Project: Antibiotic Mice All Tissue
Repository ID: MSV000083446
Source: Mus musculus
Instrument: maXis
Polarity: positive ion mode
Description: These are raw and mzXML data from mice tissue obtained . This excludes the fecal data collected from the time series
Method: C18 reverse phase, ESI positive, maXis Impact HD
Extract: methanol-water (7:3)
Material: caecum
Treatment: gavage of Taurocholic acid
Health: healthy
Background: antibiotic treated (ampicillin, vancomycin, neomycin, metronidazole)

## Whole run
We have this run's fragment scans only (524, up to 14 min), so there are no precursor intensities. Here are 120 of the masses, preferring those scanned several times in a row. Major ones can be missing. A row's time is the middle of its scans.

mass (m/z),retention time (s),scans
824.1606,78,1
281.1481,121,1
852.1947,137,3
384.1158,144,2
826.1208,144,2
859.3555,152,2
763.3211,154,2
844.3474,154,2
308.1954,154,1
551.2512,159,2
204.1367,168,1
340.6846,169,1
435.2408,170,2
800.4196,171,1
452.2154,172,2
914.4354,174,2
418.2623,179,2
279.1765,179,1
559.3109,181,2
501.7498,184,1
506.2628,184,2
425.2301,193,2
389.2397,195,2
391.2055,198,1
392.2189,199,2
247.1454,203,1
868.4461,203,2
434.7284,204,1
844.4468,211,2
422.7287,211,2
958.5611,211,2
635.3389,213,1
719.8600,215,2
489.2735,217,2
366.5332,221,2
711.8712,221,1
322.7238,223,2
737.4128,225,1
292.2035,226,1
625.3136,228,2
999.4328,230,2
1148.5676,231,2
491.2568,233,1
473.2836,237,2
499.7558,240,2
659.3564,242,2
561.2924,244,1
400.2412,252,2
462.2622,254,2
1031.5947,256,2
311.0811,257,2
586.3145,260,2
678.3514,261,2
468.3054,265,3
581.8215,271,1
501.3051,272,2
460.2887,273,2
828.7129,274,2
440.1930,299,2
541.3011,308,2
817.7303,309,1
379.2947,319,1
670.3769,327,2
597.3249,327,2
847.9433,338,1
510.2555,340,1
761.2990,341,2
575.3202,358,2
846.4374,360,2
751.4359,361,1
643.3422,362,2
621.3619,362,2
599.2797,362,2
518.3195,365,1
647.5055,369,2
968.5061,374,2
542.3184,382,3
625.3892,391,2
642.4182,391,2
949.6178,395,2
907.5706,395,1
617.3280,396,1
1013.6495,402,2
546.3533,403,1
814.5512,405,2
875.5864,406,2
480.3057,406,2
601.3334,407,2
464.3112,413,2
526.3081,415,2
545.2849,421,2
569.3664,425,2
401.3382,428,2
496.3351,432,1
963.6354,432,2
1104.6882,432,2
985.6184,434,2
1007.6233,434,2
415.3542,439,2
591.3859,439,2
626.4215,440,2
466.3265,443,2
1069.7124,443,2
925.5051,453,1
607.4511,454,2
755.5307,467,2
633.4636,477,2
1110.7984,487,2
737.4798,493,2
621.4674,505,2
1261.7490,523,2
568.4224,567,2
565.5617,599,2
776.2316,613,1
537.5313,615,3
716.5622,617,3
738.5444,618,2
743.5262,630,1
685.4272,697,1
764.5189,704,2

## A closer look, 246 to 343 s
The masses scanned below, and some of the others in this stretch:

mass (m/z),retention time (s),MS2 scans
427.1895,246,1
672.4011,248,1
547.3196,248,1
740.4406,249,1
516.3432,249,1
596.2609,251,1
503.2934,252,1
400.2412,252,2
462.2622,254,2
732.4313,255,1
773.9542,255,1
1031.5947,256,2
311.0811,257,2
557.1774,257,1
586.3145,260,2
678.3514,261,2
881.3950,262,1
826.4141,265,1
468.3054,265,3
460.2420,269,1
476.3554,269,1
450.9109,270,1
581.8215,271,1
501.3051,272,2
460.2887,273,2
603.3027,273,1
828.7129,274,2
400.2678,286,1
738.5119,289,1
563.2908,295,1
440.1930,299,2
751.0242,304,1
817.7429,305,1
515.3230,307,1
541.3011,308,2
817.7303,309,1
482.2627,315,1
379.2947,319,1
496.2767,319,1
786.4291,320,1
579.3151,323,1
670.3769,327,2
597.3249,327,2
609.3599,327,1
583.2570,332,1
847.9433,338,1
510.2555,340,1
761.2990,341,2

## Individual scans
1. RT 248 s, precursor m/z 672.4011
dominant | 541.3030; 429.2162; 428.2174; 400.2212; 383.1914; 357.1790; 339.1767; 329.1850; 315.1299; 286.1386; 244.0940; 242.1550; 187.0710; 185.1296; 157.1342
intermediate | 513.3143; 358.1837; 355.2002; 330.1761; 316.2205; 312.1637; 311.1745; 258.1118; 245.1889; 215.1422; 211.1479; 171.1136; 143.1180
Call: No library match. Formula: undetermined. Fragments with one fitting formula: 157.1342 C8H17N2O+.

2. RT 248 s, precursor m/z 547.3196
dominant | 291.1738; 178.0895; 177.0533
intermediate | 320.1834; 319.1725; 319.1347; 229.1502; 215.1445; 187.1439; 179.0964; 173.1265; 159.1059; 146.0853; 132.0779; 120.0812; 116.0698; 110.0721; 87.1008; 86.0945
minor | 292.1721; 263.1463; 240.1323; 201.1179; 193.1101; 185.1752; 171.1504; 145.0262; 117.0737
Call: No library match. Formula: undetermined. Fragments with one fitting formula: 120.0812 C8H10N+, 116.0698 C5H10NO2+.

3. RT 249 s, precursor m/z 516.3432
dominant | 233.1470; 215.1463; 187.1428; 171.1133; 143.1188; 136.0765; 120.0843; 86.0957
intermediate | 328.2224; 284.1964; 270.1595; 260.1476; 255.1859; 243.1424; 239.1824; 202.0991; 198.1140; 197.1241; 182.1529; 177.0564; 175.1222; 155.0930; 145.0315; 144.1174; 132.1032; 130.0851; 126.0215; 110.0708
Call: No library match. Formula: undetermined. Fragments with one fitting formula: 143.1188 C7H15N2O+, 136.0765 C8H10NO+, 86.0957 C5H12N+.

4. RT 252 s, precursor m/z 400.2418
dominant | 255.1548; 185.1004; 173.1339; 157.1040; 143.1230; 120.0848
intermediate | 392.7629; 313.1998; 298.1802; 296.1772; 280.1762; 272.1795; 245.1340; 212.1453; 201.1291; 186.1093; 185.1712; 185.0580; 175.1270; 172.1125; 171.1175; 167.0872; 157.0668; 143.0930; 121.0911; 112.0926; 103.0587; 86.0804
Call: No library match. Formula: undetermined. Fragments with one fitting formula: 172.1125 C12H14N+, 171.1175 C13H15+.

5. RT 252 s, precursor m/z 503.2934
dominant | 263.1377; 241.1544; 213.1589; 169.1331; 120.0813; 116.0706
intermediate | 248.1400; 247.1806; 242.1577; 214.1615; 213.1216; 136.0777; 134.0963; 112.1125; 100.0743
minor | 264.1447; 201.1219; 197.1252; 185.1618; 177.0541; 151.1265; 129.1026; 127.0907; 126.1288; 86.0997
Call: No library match. Candidate ion formulas, none certain: C28H43N2O4S+ 0.23. Fragments with one fitting formula: 134.0963 C9H12N+, 120.0813 C8H10N+, 116.0706 C5H10NO2+, 112.1125 C7H14N+.

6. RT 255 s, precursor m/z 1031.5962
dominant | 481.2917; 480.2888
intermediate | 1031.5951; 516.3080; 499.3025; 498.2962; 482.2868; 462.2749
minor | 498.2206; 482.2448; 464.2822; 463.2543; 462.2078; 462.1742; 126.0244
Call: Best ion formula, uncertain: C52H91N2O14S2+. This scan alone may not settle the call.
Peak assignments:
  516.3080 C33H42NO4+
  1031.5951 C52H91N2O14S2+ precursor
Possible structures for C26H45NO7S [2M+H]+ (probability):
  CC(CCC(=O)O)C1CCC2C3C(O)CC4CC(NCCS(=O)(=O)O)CCC4(C)C3CC(O)C12C, p=5%
  Taurocholic acid, CC(CCC(=O)NCCS(=O)(=O)O)C1CCC2C3C(O)CC4CC(O)CCC4(C)C3CC(O)C12C, p=4%
  CC(CCC(=O)NCCS(=O)(=O)O)C1CCC2C3C(O)CC4CC(O)CCC4(C)C3C(O)CC12C, p=3%
  not listed, p=88%

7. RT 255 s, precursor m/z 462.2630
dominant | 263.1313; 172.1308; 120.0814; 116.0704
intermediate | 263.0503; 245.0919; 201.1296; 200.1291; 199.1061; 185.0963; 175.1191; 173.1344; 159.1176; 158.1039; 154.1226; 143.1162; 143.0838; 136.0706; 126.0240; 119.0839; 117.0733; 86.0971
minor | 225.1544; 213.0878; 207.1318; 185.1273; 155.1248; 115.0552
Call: Best ion formula, uncertain: C24H36N3O6+.
Peak assignments:
  86.0971 C5H12N+
  115.0552 C9H7+
  116.0704 C5H10NO2+
  120.0814 C8H10N+
  136.0706 C3H10N3O3+
  154.1226 C9H16NO+
  159.1176 C12H15+
  185.0963 C13H13O+
  185.1273 C9H17N2O2+
  199.1061 C9H15N2O3+
  200.1291 C10H18NO3+
  213.0878 C9H13N2O4+
  245.0919 C13H13N2O3+

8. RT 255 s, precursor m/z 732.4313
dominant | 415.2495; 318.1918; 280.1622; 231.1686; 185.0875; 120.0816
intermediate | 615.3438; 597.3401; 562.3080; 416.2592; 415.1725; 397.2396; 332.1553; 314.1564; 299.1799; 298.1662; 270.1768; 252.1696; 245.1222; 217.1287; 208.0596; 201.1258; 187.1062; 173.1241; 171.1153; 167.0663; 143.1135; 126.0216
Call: Ion C36H58N7O9+, likely [M+H]+ of C36H57N7O9; structure open. This scan alone may not settle the call.
Peak assignments:
  120.0816 C8H10N+
  171.1153 C13H15+
  208.0596 C10H10NO4+
  217.1287 C8H17N4O3+
  252.1696 C13H22N3O2+
  270.1768 C8H24N5O5+
  332.1553 C12H22N5O6+
  562.3080 C29H44N3O8+

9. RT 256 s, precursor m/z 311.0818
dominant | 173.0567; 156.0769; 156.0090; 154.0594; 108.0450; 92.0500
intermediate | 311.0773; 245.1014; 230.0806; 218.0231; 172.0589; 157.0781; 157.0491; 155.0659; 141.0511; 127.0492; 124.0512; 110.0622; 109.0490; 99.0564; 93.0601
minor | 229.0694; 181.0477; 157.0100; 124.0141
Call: [M+H]+ of C12H14N4O4S, probably Sulfadimethoxine, COc1cc(NS(=O)(=O)c2ccc(N)cc2)nc(OC)n1. Class: Benzene and substituted derivatives.
Peak assignments:
  92.0500 C6H6N+
  108.0450 C6H6NO+
  124.0512 C5H6N3O+
  127.0492 C5H7N2O2+
  156.0090 C4H4N4OS+•
  156.0769 C6H10N3O2+
  157.0491 C7H9O4+
  173.0567 C9H7N3O+•
  218.0231 C6H8N3O4S+ (loss of C6H7N)
  245.1014 C12H13N4O2+ (loss of H2O2S)
  311.0773 C12H15N4O4S+ precursor
Possible structures for C12H14N4O4S [M+H]+ (probability):
  Sulfadimethoxine, COc1cc(NS(=O)(=O)c2ccc(N)cc2)nc(OC)n1, p=75%
  Sulfadoxine, COc1ncnc(NS(=O)(=O)c2ccc(N)cc2)c1OC, p=8%
  sulphamoprine, COc1cc(OC)nc(NS(=O)(=O)c2ccc(N)cc2)n1, p=7%
  not listed, p=10%

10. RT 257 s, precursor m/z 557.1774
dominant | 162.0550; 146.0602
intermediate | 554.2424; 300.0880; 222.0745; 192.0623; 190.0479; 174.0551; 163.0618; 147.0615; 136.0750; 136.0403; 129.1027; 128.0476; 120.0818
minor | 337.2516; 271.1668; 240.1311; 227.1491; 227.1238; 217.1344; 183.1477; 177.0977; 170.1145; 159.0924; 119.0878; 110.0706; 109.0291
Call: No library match. Formula: undetermined. Fragments with one fitting formula: 129.1027 C6H13N2O+, 120.0818 C8H10N+.

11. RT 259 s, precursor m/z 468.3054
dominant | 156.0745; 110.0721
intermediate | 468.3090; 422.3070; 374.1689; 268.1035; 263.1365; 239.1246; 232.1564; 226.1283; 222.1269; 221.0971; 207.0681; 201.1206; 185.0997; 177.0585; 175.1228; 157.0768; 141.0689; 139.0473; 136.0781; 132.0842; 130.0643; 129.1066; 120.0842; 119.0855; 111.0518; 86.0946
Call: Best ion formula, uncertain: C24H42N3O6+. This scan alone may not settle the call.

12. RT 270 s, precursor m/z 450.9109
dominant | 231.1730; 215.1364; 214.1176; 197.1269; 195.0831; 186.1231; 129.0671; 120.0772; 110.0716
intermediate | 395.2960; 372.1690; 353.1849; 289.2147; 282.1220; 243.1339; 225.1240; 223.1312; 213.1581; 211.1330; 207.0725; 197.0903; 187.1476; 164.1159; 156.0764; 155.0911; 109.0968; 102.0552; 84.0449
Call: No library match. Formula: undetermined. Fragments with one fitting formula: 102.0552 C4H8NO2+, 84.0449 C4H6NO+.

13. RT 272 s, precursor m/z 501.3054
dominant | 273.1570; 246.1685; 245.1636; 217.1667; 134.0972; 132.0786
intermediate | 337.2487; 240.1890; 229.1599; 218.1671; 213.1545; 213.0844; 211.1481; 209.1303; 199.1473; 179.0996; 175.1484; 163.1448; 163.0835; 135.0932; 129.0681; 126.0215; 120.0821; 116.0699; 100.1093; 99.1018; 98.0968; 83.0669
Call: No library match. Formula: undetermined. Fragments with one fitting formula: 134.0972 C9H12N+, 116.0699 C5H10NO2+, 98.0968 C6H12N+.

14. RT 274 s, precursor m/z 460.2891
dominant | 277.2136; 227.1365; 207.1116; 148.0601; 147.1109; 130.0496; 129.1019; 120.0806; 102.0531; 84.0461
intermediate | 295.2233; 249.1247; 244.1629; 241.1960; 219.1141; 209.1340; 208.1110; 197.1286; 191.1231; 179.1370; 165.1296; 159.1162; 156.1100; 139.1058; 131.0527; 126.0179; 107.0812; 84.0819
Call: Best ion formula, uncertain: C23H42NO8+. This scan alone may not settle the call.

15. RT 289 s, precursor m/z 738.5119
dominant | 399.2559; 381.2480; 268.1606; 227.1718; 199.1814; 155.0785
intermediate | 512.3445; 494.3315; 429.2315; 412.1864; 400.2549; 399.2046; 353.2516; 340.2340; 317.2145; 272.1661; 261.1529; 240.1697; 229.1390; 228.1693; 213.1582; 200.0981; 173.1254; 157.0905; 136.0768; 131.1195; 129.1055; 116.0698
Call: Ion C37H68N7O8+, likely [M+H]+ of C37H67N7O8; structure open. This scan alone may not settle the call.
Peak assignments:
  116.0698 C5H10NO2+
  199.1814 C11H23N2O+
  213.1582 C11H21N2O2+
  228.1693 C11H22N3O2+
  229.1390 C8H17N6O2+
  240.1697 C12H22N3O2+
  268.1606 C8H22N5O5+
  400.2549 C18H34N5O5+
  429.2315 C19H33N4O7+
  512.3445 C25H46N5O6+

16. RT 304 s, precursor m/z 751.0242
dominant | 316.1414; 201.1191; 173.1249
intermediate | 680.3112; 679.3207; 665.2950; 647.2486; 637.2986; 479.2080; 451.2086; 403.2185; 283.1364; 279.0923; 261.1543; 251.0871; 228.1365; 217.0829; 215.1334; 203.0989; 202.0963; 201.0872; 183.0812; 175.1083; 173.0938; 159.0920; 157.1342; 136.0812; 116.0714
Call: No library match. Formula: undetermined. Fragments with one fitting formula: 157.1342 C8H17N2O+, 116.0714 C5H10NO2+.

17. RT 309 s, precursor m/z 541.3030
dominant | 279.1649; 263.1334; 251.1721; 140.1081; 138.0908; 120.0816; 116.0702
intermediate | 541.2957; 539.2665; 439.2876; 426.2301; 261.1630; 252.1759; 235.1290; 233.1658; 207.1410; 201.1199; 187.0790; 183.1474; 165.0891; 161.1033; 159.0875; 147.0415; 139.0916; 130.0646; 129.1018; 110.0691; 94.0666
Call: Best ion formula, uncertain: C29H41N4O6+. This scan alone may not settle the call.
Peak assignments:
  116.0702 C5H10NO2+
  120.0816 C8H10N+
  129.1018 C6H13N2O+
  130.0646 C9H8N+
  138.0908 C8H12NO+
  159.0875 C5H11N4O2+
  161.1033 C5H13N4O2+
  183.1474 C10H19N2O+
  233.1658 C14H21N2O+
  235.1290 C9H19N2O5+
  261.1630 C20H21+
  263.1334 C9H19N4O5+
  279.1649 C10H23N4O5+
  541.2957 C29H41N4O6+ precursor

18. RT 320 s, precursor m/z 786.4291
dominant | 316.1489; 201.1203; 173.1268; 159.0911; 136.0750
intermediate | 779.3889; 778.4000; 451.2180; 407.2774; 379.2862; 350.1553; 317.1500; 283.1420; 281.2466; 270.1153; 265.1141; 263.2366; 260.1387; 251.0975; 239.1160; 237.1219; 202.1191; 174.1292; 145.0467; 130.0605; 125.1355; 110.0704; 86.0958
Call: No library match. Formula: undetermined. Fragments with one fitting formula: 159.0911 C10H11N2+, 86.0958 C5H12N+.

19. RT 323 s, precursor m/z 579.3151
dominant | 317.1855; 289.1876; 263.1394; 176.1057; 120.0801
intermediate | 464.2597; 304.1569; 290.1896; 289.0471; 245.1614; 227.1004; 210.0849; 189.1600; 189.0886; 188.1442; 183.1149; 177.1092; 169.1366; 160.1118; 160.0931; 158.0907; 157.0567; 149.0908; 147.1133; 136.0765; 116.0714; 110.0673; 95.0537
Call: Ion C32H43N4O6+, likely [M+H]+ of C32H42N4O6; structure open.
Peak assignments:
  116.0714 C5H10NO2+
  120.0801 C8H10N+
  136.0765 C8H10NO+
  147.1133 C6H15N2O2+
  149.0908 C5H13N2O3+
  160.1118 C11H14N+
  176.1057 C11H14NO+
  188.1442 C13H18N+
  189.1600 C9H21N2O2+
  227.1004 C10H15N2O4+
  245.1614 C10H21N4O3+
  263.1394 C14H19N2O3+
  289.1876 C12H25N4O4+
  317.1855 C18H25N2O3+

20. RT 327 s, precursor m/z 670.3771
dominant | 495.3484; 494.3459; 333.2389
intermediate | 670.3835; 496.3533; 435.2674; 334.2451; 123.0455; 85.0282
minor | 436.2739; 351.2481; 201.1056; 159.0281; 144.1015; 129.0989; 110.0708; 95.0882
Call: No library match. Formula: undetermined. Mass differences fit C6H8O6 to 494.3459. Fragments with one fitting formula: 85.0282 C4H5O2+.

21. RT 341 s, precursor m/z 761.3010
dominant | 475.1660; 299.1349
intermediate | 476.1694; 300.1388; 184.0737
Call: Tentatively Bilirubin glucuronide, C=CC1=C(C)C(=Cc2[nH]c(Cc3[nH]c(C=C4NC(=O)C(C)=C4C=C)c(C)c3CCC(=O)O)c(CCC(=O)OC3OC(C(=O)O)C(O)C(O)C3O)c2C)NC1=O or a related isomer (C39H44N4O12, [M+H]+). Class: Tetrapyrroles and derivatives.
Possible structures for C39H44N4O12 [M+H]+ (probability):
  Bilirubin glucuronide, C=CC1=C(C)C(=Cc2[nH]c(Cc3[nH]c(C=C4NC(=O)C(C)=C4C=C)c(C)c3CCC(=O)O)c(CCC(=O)OC3OC(C(=O)O)C(O)C(O)C3O)c2C)NC1=O, p=23%
  mono(glucosyluronic acid)bilirubin, C=CC1=C(C)C(=Cc2[nH]c(Cc3[nH]c(C=C4NC(=O)C(C)=C4C=C)c(C)c3CCC(=O)OC3OC(C(=O)O)C(O)C(O)C3O)c(CCC(=O)O)c2C)NC1=O, p=21%
  C=CC1=C(C)C(=Cc2[nH]c(Cc3[nH]c(C=C4NC(=O)C(C)=C4C=C)c(C)c3CCC(=O)O)c(CCC(=O)OC3C(O)C(O)OC(C(=O)O)C3O)c2C)NC1=O, p=3%
  C=CC1=C(C)C(=Cc2[nH]c(Cc3[nH]c(C=C4NC(=O)C(C)=C4C=C)c(C)c3CCC(=O)O)c(CCC(=O)OC3C(O)OC(C(=O)O)C(O)C3O)c2C)NC1=O, p=3%
  not listed, p=50%

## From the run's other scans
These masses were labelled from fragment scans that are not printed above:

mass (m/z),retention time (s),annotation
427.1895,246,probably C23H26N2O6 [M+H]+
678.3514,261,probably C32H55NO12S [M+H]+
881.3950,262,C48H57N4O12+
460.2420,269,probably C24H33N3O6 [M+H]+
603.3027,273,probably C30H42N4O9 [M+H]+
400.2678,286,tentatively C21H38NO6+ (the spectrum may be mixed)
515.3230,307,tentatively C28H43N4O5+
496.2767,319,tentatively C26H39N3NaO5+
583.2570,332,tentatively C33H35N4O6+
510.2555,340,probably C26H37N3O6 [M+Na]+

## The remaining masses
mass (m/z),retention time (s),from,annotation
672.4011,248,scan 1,unknown
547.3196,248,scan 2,unknown
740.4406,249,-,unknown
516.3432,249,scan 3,unknown
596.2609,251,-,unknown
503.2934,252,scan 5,unknown
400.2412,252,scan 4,unknown
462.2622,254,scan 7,tentatively C24H36N3O6+
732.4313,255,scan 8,probably C36H57N7O9 [M+H]+
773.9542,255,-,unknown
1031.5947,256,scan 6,tentatively C52H91N2O14S2+
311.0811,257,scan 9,"likely Sulfadimethoxine, C12H14N4O4S [M+H]+, often an added standard"
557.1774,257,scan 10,unknown
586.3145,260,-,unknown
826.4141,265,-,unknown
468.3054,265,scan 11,tentatively C24H42N3O6+
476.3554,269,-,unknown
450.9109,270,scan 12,unknown
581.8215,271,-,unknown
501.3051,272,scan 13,unknown
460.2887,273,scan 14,tentatively C23H42NO8+
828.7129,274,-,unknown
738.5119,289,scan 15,probably C37H67N7O8 [M+H]+
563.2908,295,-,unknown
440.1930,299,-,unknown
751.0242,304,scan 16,unknown
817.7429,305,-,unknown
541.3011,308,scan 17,tentatively C29H41N4O6+
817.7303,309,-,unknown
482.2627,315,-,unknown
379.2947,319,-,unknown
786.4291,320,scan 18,unknown
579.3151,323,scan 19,probably C32H42N4O6 [M+H]+
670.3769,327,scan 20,unknown
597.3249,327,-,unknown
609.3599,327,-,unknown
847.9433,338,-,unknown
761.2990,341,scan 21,"tentatively Bilirubin glucuronide or an isomer, C39H44N4O12 [M+H]+"